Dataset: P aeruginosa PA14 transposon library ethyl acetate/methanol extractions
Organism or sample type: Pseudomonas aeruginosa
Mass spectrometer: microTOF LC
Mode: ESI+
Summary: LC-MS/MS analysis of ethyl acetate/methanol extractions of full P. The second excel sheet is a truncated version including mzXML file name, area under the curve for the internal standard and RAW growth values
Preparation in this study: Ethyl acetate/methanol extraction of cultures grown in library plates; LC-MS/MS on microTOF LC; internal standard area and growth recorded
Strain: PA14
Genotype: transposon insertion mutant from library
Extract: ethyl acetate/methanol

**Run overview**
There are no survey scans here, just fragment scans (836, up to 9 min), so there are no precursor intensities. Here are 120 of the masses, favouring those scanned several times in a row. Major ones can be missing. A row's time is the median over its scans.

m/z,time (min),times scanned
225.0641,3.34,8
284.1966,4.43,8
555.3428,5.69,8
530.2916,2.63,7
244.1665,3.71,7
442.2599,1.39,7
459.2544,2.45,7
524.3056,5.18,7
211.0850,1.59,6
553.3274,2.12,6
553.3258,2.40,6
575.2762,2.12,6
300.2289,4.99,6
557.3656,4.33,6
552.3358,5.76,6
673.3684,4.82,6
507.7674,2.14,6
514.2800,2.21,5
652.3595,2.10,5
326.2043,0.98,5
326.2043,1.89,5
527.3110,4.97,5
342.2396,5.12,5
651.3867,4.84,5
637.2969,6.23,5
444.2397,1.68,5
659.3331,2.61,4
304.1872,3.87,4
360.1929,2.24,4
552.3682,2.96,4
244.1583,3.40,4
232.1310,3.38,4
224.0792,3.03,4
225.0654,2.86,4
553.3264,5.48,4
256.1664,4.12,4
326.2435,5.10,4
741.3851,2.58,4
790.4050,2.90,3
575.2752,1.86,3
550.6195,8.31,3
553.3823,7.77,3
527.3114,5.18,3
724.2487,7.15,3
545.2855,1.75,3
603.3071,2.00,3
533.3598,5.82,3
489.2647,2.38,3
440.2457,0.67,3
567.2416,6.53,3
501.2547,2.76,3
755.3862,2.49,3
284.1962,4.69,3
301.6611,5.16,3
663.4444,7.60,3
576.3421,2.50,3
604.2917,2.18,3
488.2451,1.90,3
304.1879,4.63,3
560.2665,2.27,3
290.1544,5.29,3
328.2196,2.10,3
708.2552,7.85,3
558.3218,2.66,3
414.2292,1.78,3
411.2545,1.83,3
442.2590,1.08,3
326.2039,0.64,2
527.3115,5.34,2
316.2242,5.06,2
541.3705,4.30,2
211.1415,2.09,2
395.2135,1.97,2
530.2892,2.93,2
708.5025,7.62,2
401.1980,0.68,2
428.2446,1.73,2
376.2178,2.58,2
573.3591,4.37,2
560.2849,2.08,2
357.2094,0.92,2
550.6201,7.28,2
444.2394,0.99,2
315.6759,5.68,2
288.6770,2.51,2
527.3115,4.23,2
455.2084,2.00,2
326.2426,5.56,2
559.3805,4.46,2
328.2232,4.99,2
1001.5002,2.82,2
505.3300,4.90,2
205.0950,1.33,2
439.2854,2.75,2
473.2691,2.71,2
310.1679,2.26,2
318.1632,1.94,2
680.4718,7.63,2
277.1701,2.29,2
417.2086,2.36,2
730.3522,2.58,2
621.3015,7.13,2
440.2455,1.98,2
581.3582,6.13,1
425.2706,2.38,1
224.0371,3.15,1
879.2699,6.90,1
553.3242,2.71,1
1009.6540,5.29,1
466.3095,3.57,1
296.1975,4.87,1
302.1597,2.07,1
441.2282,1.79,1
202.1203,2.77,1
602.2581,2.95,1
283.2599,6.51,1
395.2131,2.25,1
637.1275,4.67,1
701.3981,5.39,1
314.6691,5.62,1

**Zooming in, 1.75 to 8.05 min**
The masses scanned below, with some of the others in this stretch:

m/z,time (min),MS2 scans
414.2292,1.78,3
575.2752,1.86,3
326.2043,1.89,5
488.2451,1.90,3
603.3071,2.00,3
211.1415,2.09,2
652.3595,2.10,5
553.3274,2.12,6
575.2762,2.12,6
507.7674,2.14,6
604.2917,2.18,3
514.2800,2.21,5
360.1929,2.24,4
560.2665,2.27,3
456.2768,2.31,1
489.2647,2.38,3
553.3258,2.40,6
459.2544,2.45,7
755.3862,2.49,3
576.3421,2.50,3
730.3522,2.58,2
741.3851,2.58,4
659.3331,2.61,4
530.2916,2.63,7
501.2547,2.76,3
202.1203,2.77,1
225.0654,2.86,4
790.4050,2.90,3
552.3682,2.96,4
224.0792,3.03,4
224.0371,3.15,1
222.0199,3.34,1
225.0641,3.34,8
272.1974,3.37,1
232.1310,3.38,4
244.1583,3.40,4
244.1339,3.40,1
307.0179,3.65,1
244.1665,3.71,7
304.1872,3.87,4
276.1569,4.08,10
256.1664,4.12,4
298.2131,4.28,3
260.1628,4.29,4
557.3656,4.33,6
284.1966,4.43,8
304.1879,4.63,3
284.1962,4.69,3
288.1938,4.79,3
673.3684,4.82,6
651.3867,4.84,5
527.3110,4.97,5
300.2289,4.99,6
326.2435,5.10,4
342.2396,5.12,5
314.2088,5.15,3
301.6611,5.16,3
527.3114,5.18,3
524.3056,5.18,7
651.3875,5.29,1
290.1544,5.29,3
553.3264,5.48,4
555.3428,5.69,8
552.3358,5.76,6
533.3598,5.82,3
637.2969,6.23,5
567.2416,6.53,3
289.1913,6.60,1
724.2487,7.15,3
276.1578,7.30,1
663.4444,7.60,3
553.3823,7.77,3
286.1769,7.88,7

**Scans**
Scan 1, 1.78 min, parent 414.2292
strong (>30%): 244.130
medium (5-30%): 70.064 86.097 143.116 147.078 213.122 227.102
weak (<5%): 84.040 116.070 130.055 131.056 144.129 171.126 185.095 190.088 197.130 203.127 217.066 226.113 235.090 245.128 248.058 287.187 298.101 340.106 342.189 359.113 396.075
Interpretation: Best ion formula, uncertain: C24H32NO5+. Another ion of the same compound would help confirm this.
Annotated peaks:
  70.064 = C4H8N+
  86.097 = C5H12N+

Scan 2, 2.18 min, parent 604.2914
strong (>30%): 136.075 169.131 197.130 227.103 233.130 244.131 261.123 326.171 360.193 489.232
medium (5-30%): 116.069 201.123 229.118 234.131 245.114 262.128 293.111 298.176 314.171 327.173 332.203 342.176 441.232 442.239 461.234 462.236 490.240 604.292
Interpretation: Likely beta-casochemotide-1, CC(C)C(NC(=O)C1CCCN1C(=O)C(N)Cc1ccc(O)cc1)C(=O)NC(CCC(=O)O)C(=O)N1CCCC1C(=O)O or a close isomer (C29H41N5O9, [M+H]+). Likely class: Polypeptides.
Annotated peaks:
  136.075 = C8H10NO+
  201.123 = C9H17N2O3+
  227.103 = C10H15N2O4+
  229.118 = C10H17N2O4+
  261.123 = C14H17N2O3+
  298.176 = C14H24N3O4+
  332.203 = C23H26NO+
  442.239 = C22H36NO8+
  461.234 = C23H33N4O6+
  489.232 = C24H33N4O7+
  604.292 = C29H42N5O9+ (precursor)

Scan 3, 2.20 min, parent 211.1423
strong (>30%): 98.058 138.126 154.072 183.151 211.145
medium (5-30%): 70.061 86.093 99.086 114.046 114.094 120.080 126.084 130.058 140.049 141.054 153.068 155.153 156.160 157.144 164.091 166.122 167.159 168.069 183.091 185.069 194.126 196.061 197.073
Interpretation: [M+H]+ of C11H18N2O2; a weak lead is Cyclo(proline-leucine), CC(C)CC1NC(=O)C2CCCN2C1=O or something close to it. Likely class: Carboxylic acids and derivatives.
Annotated peaks:
  98.058 = C5H8NO+
  120.080 = C8H10N+ loss of C3H9NO2
  155.153 = C9H19N2+ loss of C2O2
  166.122 = C10H16NO+ loss of CH3NO
  183.151 = C10H19N2O+ loss of CO
  211.145 = C11H19N2O2+ (precursor)

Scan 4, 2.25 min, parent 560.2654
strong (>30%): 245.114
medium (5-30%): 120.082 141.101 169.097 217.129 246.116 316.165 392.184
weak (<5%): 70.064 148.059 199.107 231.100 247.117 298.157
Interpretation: Likely CC(N)C(=O)N1CCCC1C(=O)NC(Cc1ccccc1)C(=O)N1CCCC1C(=O)NC(CCC(=O)O)C(=O)O or a close isomer (C27H37N5O8, [M+H]+). Likely class: Polypeptides.
Annotated peaks:
  120.082 = C8H10N+
  169.097 = C8H13N2O2+
  217.129 = C8H17N4O3+
  316.165 = C17H22N3O3+

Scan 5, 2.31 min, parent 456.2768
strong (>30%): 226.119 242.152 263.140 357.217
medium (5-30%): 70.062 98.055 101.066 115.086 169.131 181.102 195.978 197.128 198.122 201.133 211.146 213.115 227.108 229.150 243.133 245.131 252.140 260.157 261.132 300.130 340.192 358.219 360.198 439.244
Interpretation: C21H38N5O6+; most likely C21H37N5O6 as [M+H]+. No structure assigned.
Possible structures for C21H37N5O6 [M+H]+ (probability):
  CC(C)CC(NC(=O)C(CCC(N)=O)NC(=O)C1CCCN1C(=O)C(N)C(C)C)C(=O)O (in silico), p=7%
  CCC(C)C(NC(=O)C(CCC(N)=O)NC(=O)C1CCCN1C(=O)C(N)C(C)C)C(=O)O (in silico), p=4%
  other, p=89%
Annotated peaks:
  115.086 = C5H11N2O+
  181.102 = C14H13+
  197.128 = C10H17N2O2+
  198.122 = C9H16N3O2+
  201.133 = C8H17N4O2+
  226.119 = C10H16N3O3+
  227.108 = C15H15O2+
  243.133 = C11H19N2O4+
  261.132 = C12H21O6+
  263.140 = C14H19N2O3+
  300.130 = C11H18N5O5+

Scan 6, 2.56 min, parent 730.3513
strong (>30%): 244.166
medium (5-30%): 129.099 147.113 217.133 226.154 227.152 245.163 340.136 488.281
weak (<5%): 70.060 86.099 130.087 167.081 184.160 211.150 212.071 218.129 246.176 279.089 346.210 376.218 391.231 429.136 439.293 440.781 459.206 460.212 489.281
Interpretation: C35H52N7O8S+; most likely C35H51N7O8S as [M+H]+. No structure assigned. Likely class: Carboxylic acids and derivatives.
Annotated peaks:
  147.113 = C6H15N2O2+
  217.133 = C13H17N2O+
  226.154 = C11H20N3O2+
  244.166 = C11H22N3O3+
  246.176 = C10H24N5S+

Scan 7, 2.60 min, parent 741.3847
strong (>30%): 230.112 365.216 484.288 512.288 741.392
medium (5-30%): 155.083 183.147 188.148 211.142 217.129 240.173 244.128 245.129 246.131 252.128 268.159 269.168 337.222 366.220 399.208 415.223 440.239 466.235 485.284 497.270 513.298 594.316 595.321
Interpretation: [M+H]+ of C36H52N8O9; a weak lead is CCC(C)C(NC(=O)C1CCCN1C(=O)CNC(=O)C1CCCN1C(=O)C(N)Cc1ccccc1)C(=O)N1CCCC1C(=O)NC(CC(N)=O)C(=O)O or something close to it. Likely class: Polypeptides.
Annotated peaks:
  155.083 = C7H11N2O2+
  217.129 = C8H17N4O3+
  252.128 = C7H18N5O5+
  268.159 = C8H22N5O5+
  741.392 = C36H53N8O9+ (precursor)

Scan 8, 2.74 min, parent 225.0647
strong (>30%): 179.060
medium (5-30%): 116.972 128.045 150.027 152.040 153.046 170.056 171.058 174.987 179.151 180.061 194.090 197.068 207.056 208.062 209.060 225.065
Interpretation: Likely phenazine-1-carboxylic acid, O=C(O)c1cccc2nc3ccccc3nc12 (C13H8N2O2, [M+H]+). A better scan would help confirm this.
Possible structures for C13H8N2O2 [M+H]+ (probability):
  phenazine-1-carboxylic acid, O=C(O)c1cccc2nc3ccccc3nc12, p=71%
  other, p=29%
Annotated peaks:
  179.060 = C12H7N2+ loss of CH2O2
  207.056 = C13H7N2O+ loss of H2O
  225.065 = C13H9N2O2+ (precursor)

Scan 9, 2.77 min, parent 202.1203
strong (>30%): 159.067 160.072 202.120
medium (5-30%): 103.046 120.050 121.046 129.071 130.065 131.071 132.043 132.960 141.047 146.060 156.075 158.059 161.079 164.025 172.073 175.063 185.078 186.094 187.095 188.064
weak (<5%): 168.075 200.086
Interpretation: Best ion formula, uncertain: C13H16NO+.
Possible structures for C13H15NO [M+H]+ (probability):
  2-butyl-1H-quinolin-4-one, CCCCc1cc(=O)c2ccccc2[nH]1, p=44%
  other, p=56%
Annotated peaks:
  129.071 = C10H9+ loss of C3H7NO
  130.065 = C9H8N+ loss of C4H8O
  132.043 = C8H6NO+ loss of C5H10
  146.060 = C9H8NO+ loss of C4H8
  158.059 = C10H8NO+ loss of C3H8
  202.120 = C13H16NO+ (precursor)

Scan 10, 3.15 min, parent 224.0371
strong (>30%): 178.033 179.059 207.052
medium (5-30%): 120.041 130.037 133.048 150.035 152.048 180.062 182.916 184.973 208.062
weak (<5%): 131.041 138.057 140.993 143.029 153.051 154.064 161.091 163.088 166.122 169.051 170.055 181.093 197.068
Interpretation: Likely Dihydroaeruginoic acid, O=C(O)C1CSC(c2ccccc2O)=N1 (C10H9NO3S, [M+H]+).
Possible structures for C10H9NO3S [M+H]+ (probability):
  Dihydroaeruginoic acid, O=C(O)C1CSC(c2ccccc2O)=N1, p=73%
  other, p=27%
Annotated peaks:
  178.033 = C9H8NOS+ loss of CH2O2

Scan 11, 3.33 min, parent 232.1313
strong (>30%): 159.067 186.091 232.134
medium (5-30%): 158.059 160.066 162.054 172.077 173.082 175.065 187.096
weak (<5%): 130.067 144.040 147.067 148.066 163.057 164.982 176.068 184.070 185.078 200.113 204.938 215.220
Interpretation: Tentatively 1-hydroxy-2-pentylquinolin-4-one, CCCCCc1cc(=O)c2ccccc2n1O (C14H17NO2, [M+H]+). Likely class: Quinolines and derivatives.
Possible structures for C14H17NO2 [M+H]+ (probability):
  1-hydroxy-2-pentylquinolin-4-one, CCCCCc1cc(=O)c2ccccc2n1O, p=58%
  other, p=42%
Annotated peaks:
  158.059 = C10H8NO+ loss of C4H10O
  162.054 = C9H8NO2+ loss of C5H10
  172.077 = C11H10NO+ loss of C3H8O
  186.091 = C12H12NO+ loss of C2H6O
  232.134 = C14H18NO2+ (precursor)

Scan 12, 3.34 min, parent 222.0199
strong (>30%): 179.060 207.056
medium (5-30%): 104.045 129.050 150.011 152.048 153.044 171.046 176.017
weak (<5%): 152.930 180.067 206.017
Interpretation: Reads as metal adduct ion. A better scan would help confirm this.

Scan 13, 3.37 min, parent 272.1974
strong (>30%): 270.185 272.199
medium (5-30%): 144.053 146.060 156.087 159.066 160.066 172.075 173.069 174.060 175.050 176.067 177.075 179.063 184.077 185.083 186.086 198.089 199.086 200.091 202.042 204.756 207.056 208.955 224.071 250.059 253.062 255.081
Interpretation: Probably not a sample metabolite as such: magnesium adduct ion, MgC13H27N3Na+. A better scan would help confirm this.

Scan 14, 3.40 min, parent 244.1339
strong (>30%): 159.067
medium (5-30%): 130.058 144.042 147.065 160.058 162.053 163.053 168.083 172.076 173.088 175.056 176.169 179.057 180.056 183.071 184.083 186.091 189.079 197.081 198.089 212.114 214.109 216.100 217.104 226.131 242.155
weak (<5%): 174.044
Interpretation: Best ion formula, uncertain: C15H18NO2+.
Annotated peaks:
  144.042 = C9H6NO+
  163.053 = C13H7+
  172.076 = C11H10NO+ loss of C4H8O
  186.091 = C12H12NO+ loss of C3H6O
  198.089 = C13H12NO+ loss of C2H6O
  216.100 = C13H14NO2+ loss of C2H4

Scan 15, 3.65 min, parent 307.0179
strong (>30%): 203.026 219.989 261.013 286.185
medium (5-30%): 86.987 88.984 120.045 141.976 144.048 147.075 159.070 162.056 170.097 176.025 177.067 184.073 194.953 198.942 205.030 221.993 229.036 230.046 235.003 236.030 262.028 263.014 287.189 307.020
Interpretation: Best ion formula, uncertain: C13H11N2O3S2+.
Possible structures for C13H10N2O3S2 [M+H]+ (probability):
  O=C(O)C1CSC(c2csc(-c3ccccc3O)n2)=N1, p=38%
  other, p=62%
Annotated peaks:
  120.045 = C7H6NO+
  162.056 = C9H8NO2+
  177.067 = C9H9N2O2+
  203.026 = C10H7N2OS+
  219.989 = C10H6NOS2+ loss of C3H5NO2
  261.013 = C12H9N2OS2+ loss of CH2O2
  307.020 = C13H11N2O3S2+ (precursor)

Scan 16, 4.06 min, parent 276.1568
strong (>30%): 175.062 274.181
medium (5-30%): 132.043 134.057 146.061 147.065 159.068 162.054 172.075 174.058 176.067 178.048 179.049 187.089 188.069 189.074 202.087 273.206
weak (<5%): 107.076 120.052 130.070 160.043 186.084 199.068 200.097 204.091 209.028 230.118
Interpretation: The ion is C16H22NO3+. Likely class: Quinolines and derivatives.
Annotated peaks:
  132.043 = C8H6NO+
  146.061 = C9H8NO+
  162.054 = C9H8NO2+
  172.075 = C11H10NO+
  178.048 = C9H8NO3+ loss of C7H14
  188.069 = C11H10NO2+ loss of C5H12O
  202.087 = C12H12NO2+ loss of C4H10O
  230.118 = C14H16NO2+ loss of C2H6O

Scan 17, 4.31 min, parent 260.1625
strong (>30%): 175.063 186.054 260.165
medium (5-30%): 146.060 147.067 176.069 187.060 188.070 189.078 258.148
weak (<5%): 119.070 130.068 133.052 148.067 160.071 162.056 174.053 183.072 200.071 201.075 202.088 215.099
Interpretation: C16H22NO2+; most likely C16H21NO2 as [M+H]+. No structure assigned.
Possible structures for C16H21NO2 [M+H]+ (probability):
  2-heptyl-3-hydroxy-4(1H)-Quinolone, CCCCCCCc1nc2ccccc2c(O)c1O, p=18%
  other, p=82%
Annotated peaks:
  146.060 = C9H8NO+
  174.053 = C10H8NO2+ loss of C6H14
  188.070 = C11H10NO2+ loss of C5H12
  202.088 = C12H12NO2+ loss of C4H10
  260.165 = C16H22NO2+ (precursor)

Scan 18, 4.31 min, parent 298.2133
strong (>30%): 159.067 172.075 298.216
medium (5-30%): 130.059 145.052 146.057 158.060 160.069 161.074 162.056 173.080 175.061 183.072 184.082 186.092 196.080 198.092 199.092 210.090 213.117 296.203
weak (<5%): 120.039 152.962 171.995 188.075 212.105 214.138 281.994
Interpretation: C20H28NO+; most likely C20H27NO as [M+H]+. No structure assigned. Likely class: Quinolines and derivatives.
Annotated peaks:
  158.060 = C10H8NO+
  172.075 = C11H10NO+
  186.092 = C12H12NO+
  198.092 = C13H12NO+
  212.105 = C14H14NO+ loss of C6H14
  298.216 = C20H28NO+ (precursor)

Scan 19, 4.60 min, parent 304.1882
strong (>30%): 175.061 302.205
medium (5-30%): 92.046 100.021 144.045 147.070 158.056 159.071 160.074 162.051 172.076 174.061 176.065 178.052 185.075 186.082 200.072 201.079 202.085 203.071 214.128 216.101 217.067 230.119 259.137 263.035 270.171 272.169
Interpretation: Best ion formula, uncertain: C18H26NO3+.
Annotated peaks:
  144.045 = C9H6NO+
  160.074 = C10H10NO+
  172.076 = C11H10NO+
  202.085 = C12H12NO2+
  203.071 = C12H11O3+
  216.101 = C13H14NO2+ loss of C5H12O
  230.119 = C14H16NO2+ loss of C4H10O

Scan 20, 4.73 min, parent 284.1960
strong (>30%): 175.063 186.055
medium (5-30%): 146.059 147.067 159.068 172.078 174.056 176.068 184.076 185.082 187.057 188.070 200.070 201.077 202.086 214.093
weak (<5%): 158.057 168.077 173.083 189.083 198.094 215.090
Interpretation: Probably not a sample metabolite as such: calcium adduct ion, CaC13H30N3O+.

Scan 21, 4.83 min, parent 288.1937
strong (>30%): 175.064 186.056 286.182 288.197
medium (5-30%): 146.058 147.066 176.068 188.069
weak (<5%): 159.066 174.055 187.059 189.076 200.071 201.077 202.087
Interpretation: The ion is C18H26NO2+.

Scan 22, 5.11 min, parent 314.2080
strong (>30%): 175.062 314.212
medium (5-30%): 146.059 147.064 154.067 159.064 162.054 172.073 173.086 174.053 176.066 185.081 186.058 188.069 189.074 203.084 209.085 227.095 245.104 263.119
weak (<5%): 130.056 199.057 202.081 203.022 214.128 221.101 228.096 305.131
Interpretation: Probably not a sample metabolite as such: magnesium adduct ion, MgC16H33NOCl+.

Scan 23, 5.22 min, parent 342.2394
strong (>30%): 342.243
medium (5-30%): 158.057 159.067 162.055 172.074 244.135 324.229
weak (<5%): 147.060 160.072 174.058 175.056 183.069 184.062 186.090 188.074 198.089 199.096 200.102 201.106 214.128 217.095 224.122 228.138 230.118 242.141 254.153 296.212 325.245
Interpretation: Best ion formula, uncertain: C22H32NO2+.
Annotated peaks:
  162.055 = C9H8NO2+
  172.074 = C11H10NO+
  186.090 = C12H12NO+
  198.089 = C13H12NO+
  228.138 = C15H18NO+
  230.118 = C14H16NO2+
  244.135 = C15H18NO2+ loss of C7H14
  254.153 = C17H20NO+ loss of C5H12O
  324.229 = C22H30NO+ loss of H2O
  342.243 = C22H32NO2+ (precursor)

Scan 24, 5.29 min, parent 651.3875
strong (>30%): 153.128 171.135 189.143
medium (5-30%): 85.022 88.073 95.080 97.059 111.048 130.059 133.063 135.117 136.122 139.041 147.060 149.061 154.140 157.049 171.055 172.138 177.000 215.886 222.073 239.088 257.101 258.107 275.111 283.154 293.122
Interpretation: [M+H]+ of C32H58O13; a weak lead is Rha-Rha-C10-C10, CCCCCCCC(CC(=O)O)OC(=O)CC(CCCCCCC)OC1OC(C)C(O)C(O)C1OC1OC(C)C(O)C(O)C1O or something close to it. Likely class: Fatty Acyls.
Annotated peaks:
  133.063 = C9H9O+
  135.117 = C10H15+
  139.041 = C7H7O3+
  149.061 = C9H9O2+
  153.128 = C10H17O+
  157.049 = C7H9O4+
  239.088 = C19H11+
  257.101 = C12H17O6+
  275.111 = C12H19O7+
  283.154 = C15H23O5+
  293.122 = C12H21O8+

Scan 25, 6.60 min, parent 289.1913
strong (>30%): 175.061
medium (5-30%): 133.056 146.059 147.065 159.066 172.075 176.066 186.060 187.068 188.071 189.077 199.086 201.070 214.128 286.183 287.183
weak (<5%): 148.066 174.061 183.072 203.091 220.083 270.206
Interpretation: Best ion formula, uncertain: C17H25N2O2+.
Annotated peaks:
  146.059 = C9H8NO+
  172.075 = C11H10NO+
  188.071 = C11H10NO2+

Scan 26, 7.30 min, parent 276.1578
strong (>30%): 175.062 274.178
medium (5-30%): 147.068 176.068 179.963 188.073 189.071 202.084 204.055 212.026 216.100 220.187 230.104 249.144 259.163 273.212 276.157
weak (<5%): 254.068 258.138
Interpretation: Best ion formula, uncertain: C16H22NO3+. A better scan would help confirm this.
Annotated peaks:
  202.084 = C12H12NO2+ loss of C4H10O
  216.100 = C13H14NO2+ loss of C3H8O
  276.157 = C16H22NO3+ (precursor)

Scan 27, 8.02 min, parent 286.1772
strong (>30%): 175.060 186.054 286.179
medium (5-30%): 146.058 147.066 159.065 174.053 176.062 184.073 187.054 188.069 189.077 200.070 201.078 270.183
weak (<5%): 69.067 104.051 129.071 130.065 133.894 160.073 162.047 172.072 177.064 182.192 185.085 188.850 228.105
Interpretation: Best ion formula, uncertain: C18H24NO2+.
Possible structures for C18H23NO2 [M+H]+ (probability):
  1-hydroxy-2-(non-1-en-1-yl)quinolin-4-one, CCCCCCCC=Cc1cc(=O)c2ccccc2n1O, p=38%
  other, p=62%
Annotated peaks:
  104.051 = C7H6N+
  129.071 = C10H9+
  130.065 = C9H8N+
  146.058 = C9H8NO+
  186.054 = C11H8NO2+
  188.069 = C11H10NO2+ loss of C7H14
  200.070 = C12H10NO2+ loss of C6H14
  286.179 = C18H24NO2+ (precursor)

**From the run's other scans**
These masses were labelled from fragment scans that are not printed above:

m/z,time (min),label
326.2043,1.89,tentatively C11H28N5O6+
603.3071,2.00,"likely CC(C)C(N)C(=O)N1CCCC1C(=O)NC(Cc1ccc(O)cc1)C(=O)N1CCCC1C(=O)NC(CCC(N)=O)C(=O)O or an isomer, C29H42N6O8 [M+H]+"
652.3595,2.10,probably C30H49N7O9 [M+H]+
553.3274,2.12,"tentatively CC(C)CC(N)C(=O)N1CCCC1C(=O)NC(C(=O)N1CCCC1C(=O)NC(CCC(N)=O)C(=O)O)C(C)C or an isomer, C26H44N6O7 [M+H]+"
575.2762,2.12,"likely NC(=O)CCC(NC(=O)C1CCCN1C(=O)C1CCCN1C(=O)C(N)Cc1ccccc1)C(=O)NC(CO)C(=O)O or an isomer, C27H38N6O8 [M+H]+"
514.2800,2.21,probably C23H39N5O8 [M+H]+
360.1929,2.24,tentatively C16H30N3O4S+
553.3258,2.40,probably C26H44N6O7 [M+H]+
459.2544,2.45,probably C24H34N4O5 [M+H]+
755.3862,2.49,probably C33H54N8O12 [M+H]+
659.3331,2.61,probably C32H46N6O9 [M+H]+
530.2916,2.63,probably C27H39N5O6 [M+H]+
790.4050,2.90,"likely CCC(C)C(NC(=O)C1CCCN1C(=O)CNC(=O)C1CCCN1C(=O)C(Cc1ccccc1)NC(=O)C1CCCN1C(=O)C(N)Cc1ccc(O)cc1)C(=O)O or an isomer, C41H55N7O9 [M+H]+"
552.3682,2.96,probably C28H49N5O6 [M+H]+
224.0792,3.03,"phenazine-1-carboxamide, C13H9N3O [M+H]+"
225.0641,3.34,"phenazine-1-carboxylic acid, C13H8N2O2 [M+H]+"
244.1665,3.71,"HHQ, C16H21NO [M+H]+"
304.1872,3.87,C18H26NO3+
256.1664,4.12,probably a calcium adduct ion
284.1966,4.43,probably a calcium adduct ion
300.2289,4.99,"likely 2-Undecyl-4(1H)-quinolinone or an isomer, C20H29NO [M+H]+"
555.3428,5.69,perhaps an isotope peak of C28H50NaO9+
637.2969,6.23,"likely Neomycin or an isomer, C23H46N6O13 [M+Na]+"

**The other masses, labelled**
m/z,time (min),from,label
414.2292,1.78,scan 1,tentatively C24H32NO5+
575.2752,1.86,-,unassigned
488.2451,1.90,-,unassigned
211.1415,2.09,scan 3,"tentatively Cyclo(proline-leucine) or an isomer, C11H18N2O2 [M+H]+"
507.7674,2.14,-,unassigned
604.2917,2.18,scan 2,"likely beta-casochemotide-1 or an isomer, C29H41N5O9 [M+H]+"
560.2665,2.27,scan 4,"likely CC(N)C(=O)N1CCCC1C(=O)NC(Cc1ccccc1)C(=O)N1CCCC1C(=O)NC(CCC(=O)O)C(=O)O or an isomer, C27H37N5O8 [M+H]+"
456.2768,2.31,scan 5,probably C21H37N5O6 [M+H]+
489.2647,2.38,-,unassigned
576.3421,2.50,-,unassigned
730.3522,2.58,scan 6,probably C35H51N7O8S [M+H]+
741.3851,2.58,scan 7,"tentatively CCC(C)C(NC(=O)C1CCCN1C(=O)CNC(=O)C1CCCN1C(=O)C(N)Cc1ccccc1)C(=O)N1CCCC1C(=O)NC(CC(N)=O)C(=O)O or an isomer, C36H52N8O9 [M+H]+"
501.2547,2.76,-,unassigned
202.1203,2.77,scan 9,tentatively C13H16NO+
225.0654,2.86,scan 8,"likely phenazine-1-carboxylic acid, C13H8N2O2 [M+H]+"
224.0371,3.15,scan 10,"likely Dihydroaeruginoic acid, C10H9NO3S [M+H]+"
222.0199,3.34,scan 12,probably a metal adduct ion
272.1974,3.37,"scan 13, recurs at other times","probably a magnesium adduct ion (perhaps background, or a peak's tail)"
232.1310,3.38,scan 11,"tentatively 1-hydroxy-2-pentylquinolin-4-one, C14H17NO2 [M+H]+"
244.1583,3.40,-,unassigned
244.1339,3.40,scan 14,tentatively C15H18NO2+
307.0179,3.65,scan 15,tentatively C13H11N2O3S2+
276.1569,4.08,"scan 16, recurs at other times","C16H22NO3+ (perhaps background, or a peak's tail)"
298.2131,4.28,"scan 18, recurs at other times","probably C20H27NO [M+H]+ (perhaps background, or a peak's tail)"
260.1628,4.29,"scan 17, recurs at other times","probably C16H21NO2 [M+H]+ (perhaps background, or a peak's tail)"
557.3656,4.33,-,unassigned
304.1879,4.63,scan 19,tentatively C18H26NO3+
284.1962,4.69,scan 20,probably a calcium adduct ion
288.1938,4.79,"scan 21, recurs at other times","probably C18H26NO2+ (perhaps background, or a peak's tail)"
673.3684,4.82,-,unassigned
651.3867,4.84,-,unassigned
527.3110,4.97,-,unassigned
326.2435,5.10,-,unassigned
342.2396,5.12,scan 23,tentatively C22H32NO2+
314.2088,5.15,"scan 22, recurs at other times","probably a magnesium adduct ion (perhaps background, or a peak's tail)"
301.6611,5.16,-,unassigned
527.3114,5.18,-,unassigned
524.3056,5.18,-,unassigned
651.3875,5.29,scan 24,"tentatively Rha-Rha-C10-C10 or an isomer, C32H58O13 [M+H]+"
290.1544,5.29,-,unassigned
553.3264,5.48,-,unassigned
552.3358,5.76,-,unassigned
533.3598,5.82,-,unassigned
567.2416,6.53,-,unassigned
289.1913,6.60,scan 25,tentatively C17H25N2O2+
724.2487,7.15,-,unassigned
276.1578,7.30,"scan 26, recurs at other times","tentatively C16H22NO3+ (perhaps background, or a peak's tail)"
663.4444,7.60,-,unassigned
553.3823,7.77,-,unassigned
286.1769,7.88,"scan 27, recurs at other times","tentatively C18H24NO2+ (perhaps background, or a peak's tail)"